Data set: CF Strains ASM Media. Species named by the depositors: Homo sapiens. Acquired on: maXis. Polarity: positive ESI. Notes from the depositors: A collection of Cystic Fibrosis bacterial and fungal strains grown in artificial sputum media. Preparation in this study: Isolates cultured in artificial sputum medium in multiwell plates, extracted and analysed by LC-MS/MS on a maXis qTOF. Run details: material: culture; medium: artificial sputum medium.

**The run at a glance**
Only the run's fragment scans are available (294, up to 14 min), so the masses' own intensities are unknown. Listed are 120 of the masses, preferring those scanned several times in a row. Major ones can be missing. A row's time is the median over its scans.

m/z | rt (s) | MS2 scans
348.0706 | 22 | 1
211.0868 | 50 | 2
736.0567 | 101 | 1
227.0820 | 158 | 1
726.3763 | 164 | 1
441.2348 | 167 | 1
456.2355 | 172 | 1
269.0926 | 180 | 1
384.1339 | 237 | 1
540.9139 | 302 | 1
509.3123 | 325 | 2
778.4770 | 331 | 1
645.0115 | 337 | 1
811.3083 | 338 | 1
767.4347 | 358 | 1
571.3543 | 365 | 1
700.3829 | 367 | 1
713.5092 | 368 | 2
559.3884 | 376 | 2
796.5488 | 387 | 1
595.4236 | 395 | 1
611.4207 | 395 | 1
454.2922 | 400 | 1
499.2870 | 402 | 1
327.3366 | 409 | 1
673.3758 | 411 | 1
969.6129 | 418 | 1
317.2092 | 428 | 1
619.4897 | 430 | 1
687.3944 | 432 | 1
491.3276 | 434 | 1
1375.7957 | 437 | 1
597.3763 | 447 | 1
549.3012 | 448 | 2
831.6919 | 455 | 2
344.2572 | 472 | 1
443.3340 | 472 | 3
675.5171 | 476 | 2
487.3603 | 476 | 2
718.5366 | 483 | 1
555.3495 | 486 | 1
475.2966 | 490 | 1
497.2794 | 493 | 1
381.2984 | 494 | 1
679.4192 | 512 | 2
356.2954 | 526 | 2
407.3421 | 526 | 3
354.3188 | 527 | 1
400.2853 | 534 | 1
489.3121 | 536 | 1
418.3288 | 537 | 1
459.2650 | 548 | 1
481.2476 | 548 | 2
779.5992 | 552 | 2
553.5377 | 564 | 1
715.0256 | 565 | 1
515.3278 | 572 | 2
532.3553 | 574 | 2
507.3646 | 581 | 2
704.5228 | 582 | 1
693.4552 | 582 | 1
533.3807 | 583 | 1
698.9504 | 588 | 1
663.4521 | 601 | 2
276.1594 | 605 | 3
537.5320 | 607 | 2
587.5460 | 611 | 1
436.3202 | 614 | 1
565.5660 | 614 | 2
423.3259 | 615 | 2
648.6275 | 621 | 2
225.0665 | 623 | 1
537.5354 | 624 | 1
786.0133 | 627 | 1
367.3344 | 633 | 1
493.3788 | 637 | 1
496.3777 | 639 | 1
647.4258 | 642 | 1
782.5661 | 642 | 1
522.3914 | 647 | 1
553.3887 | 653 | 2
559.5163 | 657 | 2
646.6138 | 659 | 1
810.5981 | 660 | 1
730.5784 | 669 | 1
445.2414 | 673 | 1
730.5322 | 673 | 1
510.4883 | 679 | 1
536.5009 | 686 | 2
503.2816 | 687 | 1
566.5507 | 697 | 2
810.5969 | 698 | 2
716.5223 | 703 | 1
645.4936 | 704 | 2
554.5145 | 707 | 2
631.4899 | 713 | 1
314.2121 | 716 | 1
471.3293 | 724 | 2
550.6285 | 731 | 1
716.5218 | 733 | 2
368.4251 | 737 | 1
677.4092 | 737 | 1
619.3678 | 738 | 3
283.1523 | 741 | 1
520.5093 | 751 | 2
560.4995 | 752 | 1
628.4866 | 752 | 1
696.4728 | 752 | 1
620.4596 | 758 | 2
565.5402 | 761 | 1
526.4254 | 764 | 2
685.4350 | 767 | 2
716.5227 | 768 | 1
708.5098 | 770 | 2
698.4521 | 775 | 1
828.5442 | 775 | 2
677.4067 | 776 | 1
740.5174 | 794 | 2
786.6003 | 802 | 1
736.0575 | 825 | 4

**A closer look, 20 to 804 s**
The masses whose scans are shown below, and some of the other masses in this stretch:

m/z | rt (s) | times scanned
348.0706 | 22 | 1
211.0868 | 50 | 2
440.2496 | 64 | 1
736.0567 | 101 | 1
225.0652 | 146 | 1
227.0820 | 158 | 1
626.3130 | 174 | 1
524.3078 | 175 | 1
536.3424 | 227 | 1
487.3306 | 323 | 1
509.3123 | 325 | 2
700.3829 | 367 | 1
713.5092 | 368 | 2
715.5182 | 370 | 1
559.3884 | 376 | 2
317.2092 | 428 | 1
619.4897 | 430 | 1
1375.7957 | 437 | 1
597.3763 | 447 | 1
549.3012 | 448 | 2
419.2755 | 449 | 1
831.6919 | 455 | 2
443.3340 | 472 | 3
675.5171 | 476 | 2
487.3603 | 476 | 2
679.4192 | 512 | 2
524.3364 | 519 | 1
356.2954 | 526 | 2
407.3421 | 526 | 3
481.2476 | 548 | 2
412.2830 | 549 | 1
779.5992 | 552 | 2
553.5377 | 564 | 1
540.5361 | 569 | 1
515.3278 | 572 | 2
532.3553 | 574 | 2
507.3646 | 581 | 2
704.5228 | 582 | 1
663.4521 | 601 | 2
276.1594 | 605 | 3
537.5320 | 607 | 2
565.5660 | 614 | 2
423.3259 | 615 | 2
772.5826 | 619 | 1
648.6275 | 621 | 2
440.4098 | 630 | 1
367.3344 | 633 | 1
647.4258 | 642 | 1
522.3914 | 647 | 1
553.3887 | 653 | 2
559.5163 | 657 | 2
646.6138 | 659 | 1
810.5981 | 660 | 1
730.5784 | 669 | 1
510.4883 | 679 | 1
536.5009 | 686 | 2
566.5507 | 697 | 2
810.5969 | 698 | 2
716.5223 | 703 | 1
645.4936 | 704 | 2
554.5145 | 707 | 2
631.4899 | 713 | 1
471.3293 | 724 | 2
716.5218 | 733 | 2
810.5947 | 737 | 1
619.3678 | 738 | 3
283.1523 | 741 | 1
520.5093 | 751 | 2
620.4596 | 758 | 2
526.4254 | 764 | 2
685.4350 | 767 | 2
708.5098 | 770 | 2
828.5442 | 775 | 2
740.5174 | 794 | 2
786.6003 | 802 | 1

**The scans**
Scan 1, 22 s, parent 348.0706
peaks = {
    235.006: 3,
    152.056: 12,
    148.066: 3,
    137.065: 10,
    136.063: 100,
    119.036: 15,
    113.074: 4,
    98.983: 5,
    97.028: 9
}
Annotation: [M+H]+ of C10H14N5O7P, probably adenosine 5'-monophosphate, Nc1ncnc2c1ncn2C1OC(COP(=O)(O)O)C(O)C1O. Likely class: Purine nucleotides.
Assigned peaks:
98.983 H4O4P+
97.028 C5H5O2+
Candidates for C10H14N5O7P [M+H]+, with the chance of each:
adenosine 5'-monophosphate, Nc1ncnc2c1ncn2C1OC(COP(=O)(O)O)C(O)C1O, p=76%
2'-Adenylic acid, Nc1ncnc2c1ncn2C1OC(CO)C(O)C1OP(=O)(O)O, p=5%
3'-AMP, Nc1ncnc2c1ncn2C1OC(CO)C(OP(=O)(O)O)C1O, p=4%
7-(5-O-phosphono-ribofuranosyl)-7H-purin-2-amine, N=c1nc2ncn(C3OC(COP(=O)(O)O)C(O)C3O)c2c[nH]1, p=3%
not listed, p=12%

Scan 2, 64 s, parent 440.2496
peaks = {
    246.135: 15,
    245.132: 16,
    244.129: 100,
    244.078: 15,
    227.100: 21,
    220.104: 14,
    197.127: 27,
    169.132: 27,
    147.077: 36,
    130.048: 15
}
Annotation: No confident formula. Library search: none.

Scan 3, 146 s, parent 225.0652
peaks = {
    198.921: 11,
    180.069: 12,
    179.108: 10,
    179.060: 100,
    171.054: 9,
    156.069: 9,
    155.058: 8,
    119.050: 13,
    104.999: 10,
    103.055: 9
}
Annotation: [M+H]+ of C13H8N2O2; best candidate, uncertain: phenazine-1-carboxylic acid, O=C(O)c1cccc2nc3ccccc3nc12. Likely class: Diazanaphthalenes.
Assigned peaks:
179.060 C12H7N2+ (loss of CH2O2)
171.054 C10H7N2O+ (loss of C3H2O)
Candidates for C13H8N2O2 [M+H]+, with the chance of each:
phenazine-1-carboxylic acid, O=C(O)c1cccc2nc3ccccc3nc12, p=61%
not listed, p=39%

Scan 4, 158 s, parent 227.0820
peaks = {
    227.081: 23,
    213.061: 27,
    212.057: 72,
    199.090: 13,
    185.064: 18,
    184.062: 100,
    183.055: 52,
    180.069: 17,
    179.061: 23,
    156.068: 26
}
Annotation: C13H11N2O2+; most likely C13H10N2O2 as [M+H]+. No structure assigned.
Assigned peaks:
227.081 C13H11N2O2+ (precursor)
183.055 C11H7N2O+ (loss of C2H4O)
179.061 C12H7N2+ (loss of CH4O2)
Candidates for C13H10N2O2 [M+H]+, with the chance of each:
6-Methoxyphenazin-1-ol, COc1cccc2nc3c(O)cccc3nc12, p=13%
COc1cccc2nc3ccc(O)cc3nc12 (in silico), p=3%
COc1cccc2nc3ccc(=O)cc-3[nH]c12 (in silico), p=3%
not listed, p=81%

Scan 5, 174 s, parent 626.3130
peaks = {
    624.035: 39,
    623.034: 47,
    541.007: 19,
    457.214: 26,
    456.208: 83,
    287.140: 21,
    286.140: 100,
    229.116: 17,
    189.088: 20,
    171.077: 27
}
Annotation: Best ion formula, uncertain: C27H44N7O10+. This spectrum alone may not be enough to confirm it.
Assigned peaks:
287.140 C16H19N2O3+
171.077 C7H11N2O3+
Candidates for C27H43N7O10 [M+H]+, with the chance of each:
CC(C)C(N)C(=O)NCC(=O)N1CCCC1C(=O)N1CC(O)CC1C(=O)NCC(=O)N1CCCC1C(=O)NC(CO)C(=O)O (in silico), p=10%
not listed, p=90%

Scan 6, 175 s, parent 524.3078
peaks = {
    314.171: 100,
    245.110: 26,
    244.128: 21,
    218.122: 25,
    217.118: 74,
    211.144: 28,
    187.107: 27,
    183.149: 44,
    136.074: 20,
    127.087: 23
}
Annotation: No confident formula. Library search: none.

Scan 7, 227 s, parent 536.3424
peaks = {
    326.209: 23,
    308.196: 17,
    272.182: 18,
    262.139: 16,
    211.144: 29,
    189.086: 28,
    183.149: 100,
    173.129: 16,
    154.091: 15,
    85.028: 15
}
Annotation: By mass alone: 85.028 C4H5O2+. No confident formula. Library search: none.

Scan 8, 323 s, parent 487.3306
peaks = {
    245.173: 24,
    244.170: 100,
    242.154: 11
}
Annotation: The ion is C32H43N2O2+.
Assigned peaks:
244.170 C16H22NO+
242.154 C16H20NO+

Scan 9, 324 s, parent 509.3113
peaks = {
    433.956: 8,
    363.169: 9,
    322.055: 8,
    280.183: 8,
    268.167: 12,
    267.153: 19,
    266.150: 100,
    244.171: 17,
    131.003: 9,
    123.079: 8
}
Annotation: The ion is C32H42N2NaO2+. This ion alone may not settle the call.
Assigned peaks:
268.167 C16H23NNaO+
266.150 C16H21NNaO+
244.171 C16H22NO+
123.079 C8H11O+

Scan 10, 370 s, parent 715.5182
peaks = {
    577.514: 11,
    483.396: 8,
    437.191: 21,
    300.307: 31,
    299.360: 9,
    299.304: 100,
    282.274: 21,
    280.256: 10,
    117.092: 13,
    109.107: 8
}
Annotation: By mass alone: 117.092 C6H13O2+. No confident formula. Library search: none.

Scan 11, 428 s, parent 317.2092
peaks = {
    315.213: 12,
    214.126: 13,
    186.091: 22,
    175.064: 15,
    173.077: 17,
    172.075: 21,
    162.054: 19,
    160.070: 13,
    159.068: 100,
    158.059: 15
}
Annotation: No confident formula. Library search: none.

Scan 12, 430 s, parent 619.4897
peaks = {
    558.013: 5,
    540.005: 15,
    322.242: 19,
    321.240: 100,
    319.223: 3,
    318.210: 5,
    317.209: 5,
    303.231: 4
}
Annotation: The ion is C36H68NaO6+.

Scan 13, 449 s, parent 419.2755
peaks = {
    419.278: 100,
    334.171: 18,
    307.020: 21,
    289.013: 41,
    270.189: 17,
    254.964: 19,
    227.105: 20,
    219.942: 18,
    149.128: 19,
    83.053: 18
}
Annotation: By mass alone: 149.128 C6H17N2O2+. No confident formula. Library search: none.

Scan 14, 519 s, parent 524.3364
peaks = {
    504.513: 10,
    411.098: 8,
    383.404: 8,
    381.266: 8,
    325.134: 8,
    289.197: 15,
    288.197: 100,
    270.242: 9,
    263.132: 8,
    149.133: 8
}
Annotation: By mass alone: 149.133 C11H17+. No confident formula. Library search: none.

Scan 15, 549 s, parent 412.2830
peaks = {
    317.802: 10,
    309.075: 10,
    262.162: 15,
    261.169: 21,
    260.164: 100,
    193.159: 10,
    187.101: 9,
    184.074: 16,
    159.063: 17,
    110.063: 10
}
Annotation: Best ion formula, uncertain: C26H38NO3+. This scan alone may not settle the call.
Assigned peaks:
260.164 C16H22NO2+
193.159 C13H21O+

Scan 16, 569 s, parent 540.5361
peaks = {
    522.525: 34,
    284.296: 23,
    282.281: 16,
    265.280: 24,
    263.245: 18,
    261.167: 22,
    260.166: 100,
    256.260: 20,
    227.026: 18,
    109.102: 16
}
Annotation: Best ion formula, uncertain: C34H70NO3+. Much of the strong signal is not assigned to this ion.

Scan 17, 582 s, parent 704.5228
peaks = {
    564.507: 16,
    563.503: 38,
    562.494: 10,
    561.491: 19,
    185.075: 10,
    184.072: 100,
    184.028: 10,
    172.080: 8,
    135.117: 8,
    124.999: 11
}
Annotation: The ion is C38H75NO8P+. Likely class: Glycerophospholipids.
Assigned peaks:
563.503 C36H67O4+
562.494 C32H69NO4P+
561.491 C36H65O4+
184.072 C5H15NO4P+
135.117 C10H15+
124.999 C2H6O4P+

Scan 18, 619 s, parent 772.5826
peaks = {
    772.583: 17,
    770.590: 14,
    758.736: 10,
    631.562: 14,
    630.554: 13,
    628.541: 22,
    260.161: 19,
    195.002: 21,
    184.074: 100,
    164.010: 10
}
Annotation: Best ion formula, uncertain: C43H83NO8P+. Likely class: Glycerophospholipids.
Assigned peaks:
772.583 C43H83NO8P+ (precursor)
630.554 C37H77NO4P+
628.541 C37H75NO4P+
184.074 C5H15NO4P+
164.010 C4H7NO4P+

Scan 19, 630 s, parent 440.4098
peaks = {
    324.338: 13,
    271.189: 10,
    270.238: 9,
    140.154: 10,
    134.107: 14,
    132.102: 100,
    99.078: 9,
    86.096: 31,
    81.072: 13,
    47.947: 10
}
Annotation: C27H54NO3+; most likely C27H53NO3 as [M+H]+. No structure assigned. Likely class: Carboxylic acids and derivatives.
Assigned peaks:
132.102 C6H14NO2+
86.096 C5H12N+
Candidates for C27H53NO3 [M+H]+, with the chance of each:
2-(henicosanoylamino)-4-methylpentanoic acid, CCCCCCCCCCCCCCCCCCCCC(=O)NC(CC(C)C)C(=O)O (in silico), p=10%
not listed, p=90%

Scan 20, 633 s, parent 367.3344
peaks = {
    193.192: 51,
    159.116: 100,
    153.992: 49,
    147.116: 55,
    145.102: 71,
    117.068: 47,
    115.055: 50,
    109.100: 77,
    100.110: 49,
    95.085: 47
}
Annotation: Best ion formula, uncertain: C27H43+. This scan alone may not settle the call. Much of the strong signal is not assigned to this ion.

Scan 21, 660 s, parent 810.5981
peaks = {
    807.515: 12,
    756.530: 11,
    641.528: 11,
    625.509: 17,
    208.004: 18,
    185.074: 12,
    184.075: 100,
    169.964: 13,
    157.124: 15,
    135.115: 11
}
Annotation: C46H85NO8P+; most likely C46H84NO8P as [M+H]+. No structure assigned. Likely class: Glycerophospholipids.

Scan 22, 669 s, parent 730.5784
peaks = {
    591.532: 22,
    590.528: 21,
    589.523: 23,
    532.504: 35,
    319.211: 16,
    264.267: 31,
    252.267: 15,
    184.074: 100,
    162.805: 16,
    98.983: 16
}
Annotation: The ion is best explained as C41H81NO7P+.
Assigned peaks:
591.532 C38H71O4+
590.528 C34H73NO4P+
589.523 C38H69O4+
264.267 C18H34N+
252.267 C17H34N+
184.074 C5H15NO4P+
98.983 H4O4P+

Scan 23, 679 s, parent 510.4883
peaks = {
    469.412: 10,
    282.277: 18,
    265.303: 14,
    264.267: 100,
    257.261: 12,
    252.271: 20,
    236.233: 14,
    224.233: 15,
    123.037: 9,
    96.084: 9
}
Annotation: Lipid: Cer 18:1;O2/14:0 (C32H63NO3, [M+H]+).
Assigned peaks:
282.277 C18H36NO+
264.267 C18H34N+
252.271 C17H34N+

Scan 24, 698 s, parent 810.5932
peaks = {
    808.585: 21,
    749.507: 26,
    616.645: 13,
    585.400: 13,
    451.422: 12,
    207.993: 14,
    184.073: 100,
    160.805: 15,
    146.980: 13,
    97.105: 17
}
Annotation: Best ion formula, uncertain: C44H86NNaO8P+. This ion alone may not settle the call.

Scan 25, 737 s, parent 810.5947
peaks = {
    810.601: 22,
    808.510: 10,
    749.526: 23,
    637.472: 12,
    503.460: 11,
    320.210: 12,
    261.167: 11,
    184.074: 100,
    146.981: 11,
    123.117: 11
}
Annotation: Best ion formula, uncertain: C46H85NO8P+. This spectrum alone may not be enough to confirm it.
Assigned peaks:
810.601 C46H85NO8P+ (precursor)
503.460 C30H64O3P+
184.074 C5H15NO4P+
123.117 C9H15+

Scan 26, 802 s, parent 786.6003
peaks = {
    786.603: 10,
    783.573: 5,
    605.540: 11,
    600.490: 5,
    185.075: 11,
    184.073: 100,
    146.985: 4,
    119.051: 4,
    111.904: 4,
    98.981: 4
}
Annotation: The ion is C44H85NO8P+. Likely class: Glycerophospholipids.
Assigned peaks:
786.603 C44H85NO8P+ (precursor)
184.073 C5H15NO4P+
146.985 C4H4O4P+

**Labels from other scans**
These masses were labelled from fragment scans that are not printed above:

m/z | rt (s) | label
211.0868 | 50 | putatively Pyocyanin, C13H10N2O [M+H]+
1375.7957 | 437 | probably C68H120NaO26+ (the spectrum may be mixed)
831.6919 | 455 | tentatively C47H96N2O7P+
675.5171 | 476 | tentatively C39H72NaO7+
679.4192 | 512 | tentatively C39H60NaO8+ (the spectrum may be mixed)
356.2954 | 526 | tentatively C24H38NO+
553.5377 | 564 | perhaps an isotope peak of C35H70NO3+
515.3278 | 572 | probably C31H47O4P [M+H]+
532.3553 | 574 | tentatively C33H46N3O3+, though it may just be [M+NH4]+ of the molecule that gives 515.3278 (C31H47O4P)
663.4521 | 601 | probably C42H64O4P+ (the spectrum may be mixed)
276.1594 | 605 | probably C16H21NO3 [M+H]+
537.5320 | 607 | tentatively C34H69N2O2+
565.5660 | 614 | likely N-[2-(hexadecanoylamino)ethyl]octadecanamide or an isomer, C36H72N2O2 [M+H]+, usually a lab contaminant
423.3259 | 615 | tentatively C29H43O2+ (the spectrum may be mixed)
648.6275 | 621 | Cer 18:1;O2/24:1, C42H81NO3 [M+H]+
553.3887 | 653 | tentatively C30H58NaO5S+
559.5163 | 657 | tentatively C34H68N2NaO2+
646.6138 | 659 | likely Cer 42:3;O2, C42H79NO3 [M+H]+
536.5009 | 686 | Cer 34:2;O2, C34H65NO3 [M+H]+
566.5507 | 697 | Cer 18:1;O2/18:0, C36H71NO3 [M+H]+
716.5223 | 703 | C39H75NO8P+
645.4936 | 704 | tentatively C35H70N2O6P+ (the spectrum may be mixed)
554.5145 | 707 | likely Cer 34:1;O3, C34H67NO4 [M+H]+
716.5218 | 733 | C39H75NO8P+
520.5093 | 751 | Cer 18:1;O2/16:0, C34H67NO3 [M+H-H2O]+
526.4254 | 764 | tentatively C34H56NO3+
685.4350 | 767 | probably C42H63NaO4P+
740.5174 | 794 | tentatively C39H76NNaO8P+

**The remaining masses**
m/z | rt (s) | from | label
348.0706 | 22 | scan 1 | likely adenosine 5'-monophosphate, C10H14N5O7P [M+H]+
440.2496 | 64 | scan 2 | no label
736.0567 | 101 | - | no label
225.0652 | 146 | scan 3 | tentatively phenazine-1-carboxylic acid, C13H8N2O2 [M+H]+
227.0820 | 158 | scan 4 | probably C13H10N2O2 [M+H]+
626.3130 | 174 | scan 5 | tentatively C27H44N7O10+
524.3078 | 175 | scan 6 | no label
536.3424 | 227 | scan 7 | no label
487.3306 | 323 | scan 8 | C32H43N2O2+
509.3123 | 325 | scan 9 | probably C32H42N2NaO2+
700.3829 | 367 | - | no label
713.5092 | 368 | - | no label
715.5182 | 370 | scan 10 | no label
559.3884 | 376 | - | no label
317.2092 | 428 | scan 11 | no label
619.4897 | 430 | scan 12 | C36H68NaO6+
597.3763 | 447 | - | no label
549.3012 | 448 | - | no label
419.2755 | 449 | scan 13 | no label
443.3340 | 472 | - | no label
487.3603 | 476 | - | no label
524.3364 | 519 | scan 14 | no label
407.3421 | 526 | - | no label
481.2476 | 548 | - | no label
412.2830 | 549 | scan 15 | tentatively C26H38NO3+
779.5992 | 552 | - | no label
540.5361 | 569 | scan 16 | tentatively C34H70NO3+ (the spectrum may be mixed)
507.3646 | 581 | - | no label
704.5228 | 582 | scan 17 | C38H75NO8P+
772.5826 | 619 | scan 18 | tentatively C43H83NO8P+
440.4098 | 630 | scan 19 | probably C27H53NO3 [M+H]+
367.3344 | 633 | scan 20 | tentatively C27H43+ (the spectrum may be mixed)
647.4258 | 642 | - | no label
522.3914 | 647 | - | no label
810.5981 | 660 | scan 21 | probably C46H84NO8P [M+H]+
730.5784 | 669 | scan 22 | C41H81NO7P+
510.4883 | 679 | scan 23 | Cer 18:1;O2/14:0, C32H63NO3 [M+H]+
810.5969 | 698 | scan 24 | tentatively C44H86NNaO8P+
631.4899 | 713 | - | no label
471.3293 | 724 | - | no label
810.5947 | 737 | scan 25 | tentatively C46H85NO8P+
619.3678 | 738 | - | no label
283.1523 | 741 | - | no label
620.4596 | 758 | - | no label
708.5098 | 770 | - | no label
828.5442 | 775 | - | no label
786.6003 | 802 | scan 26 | C44H85NO8P+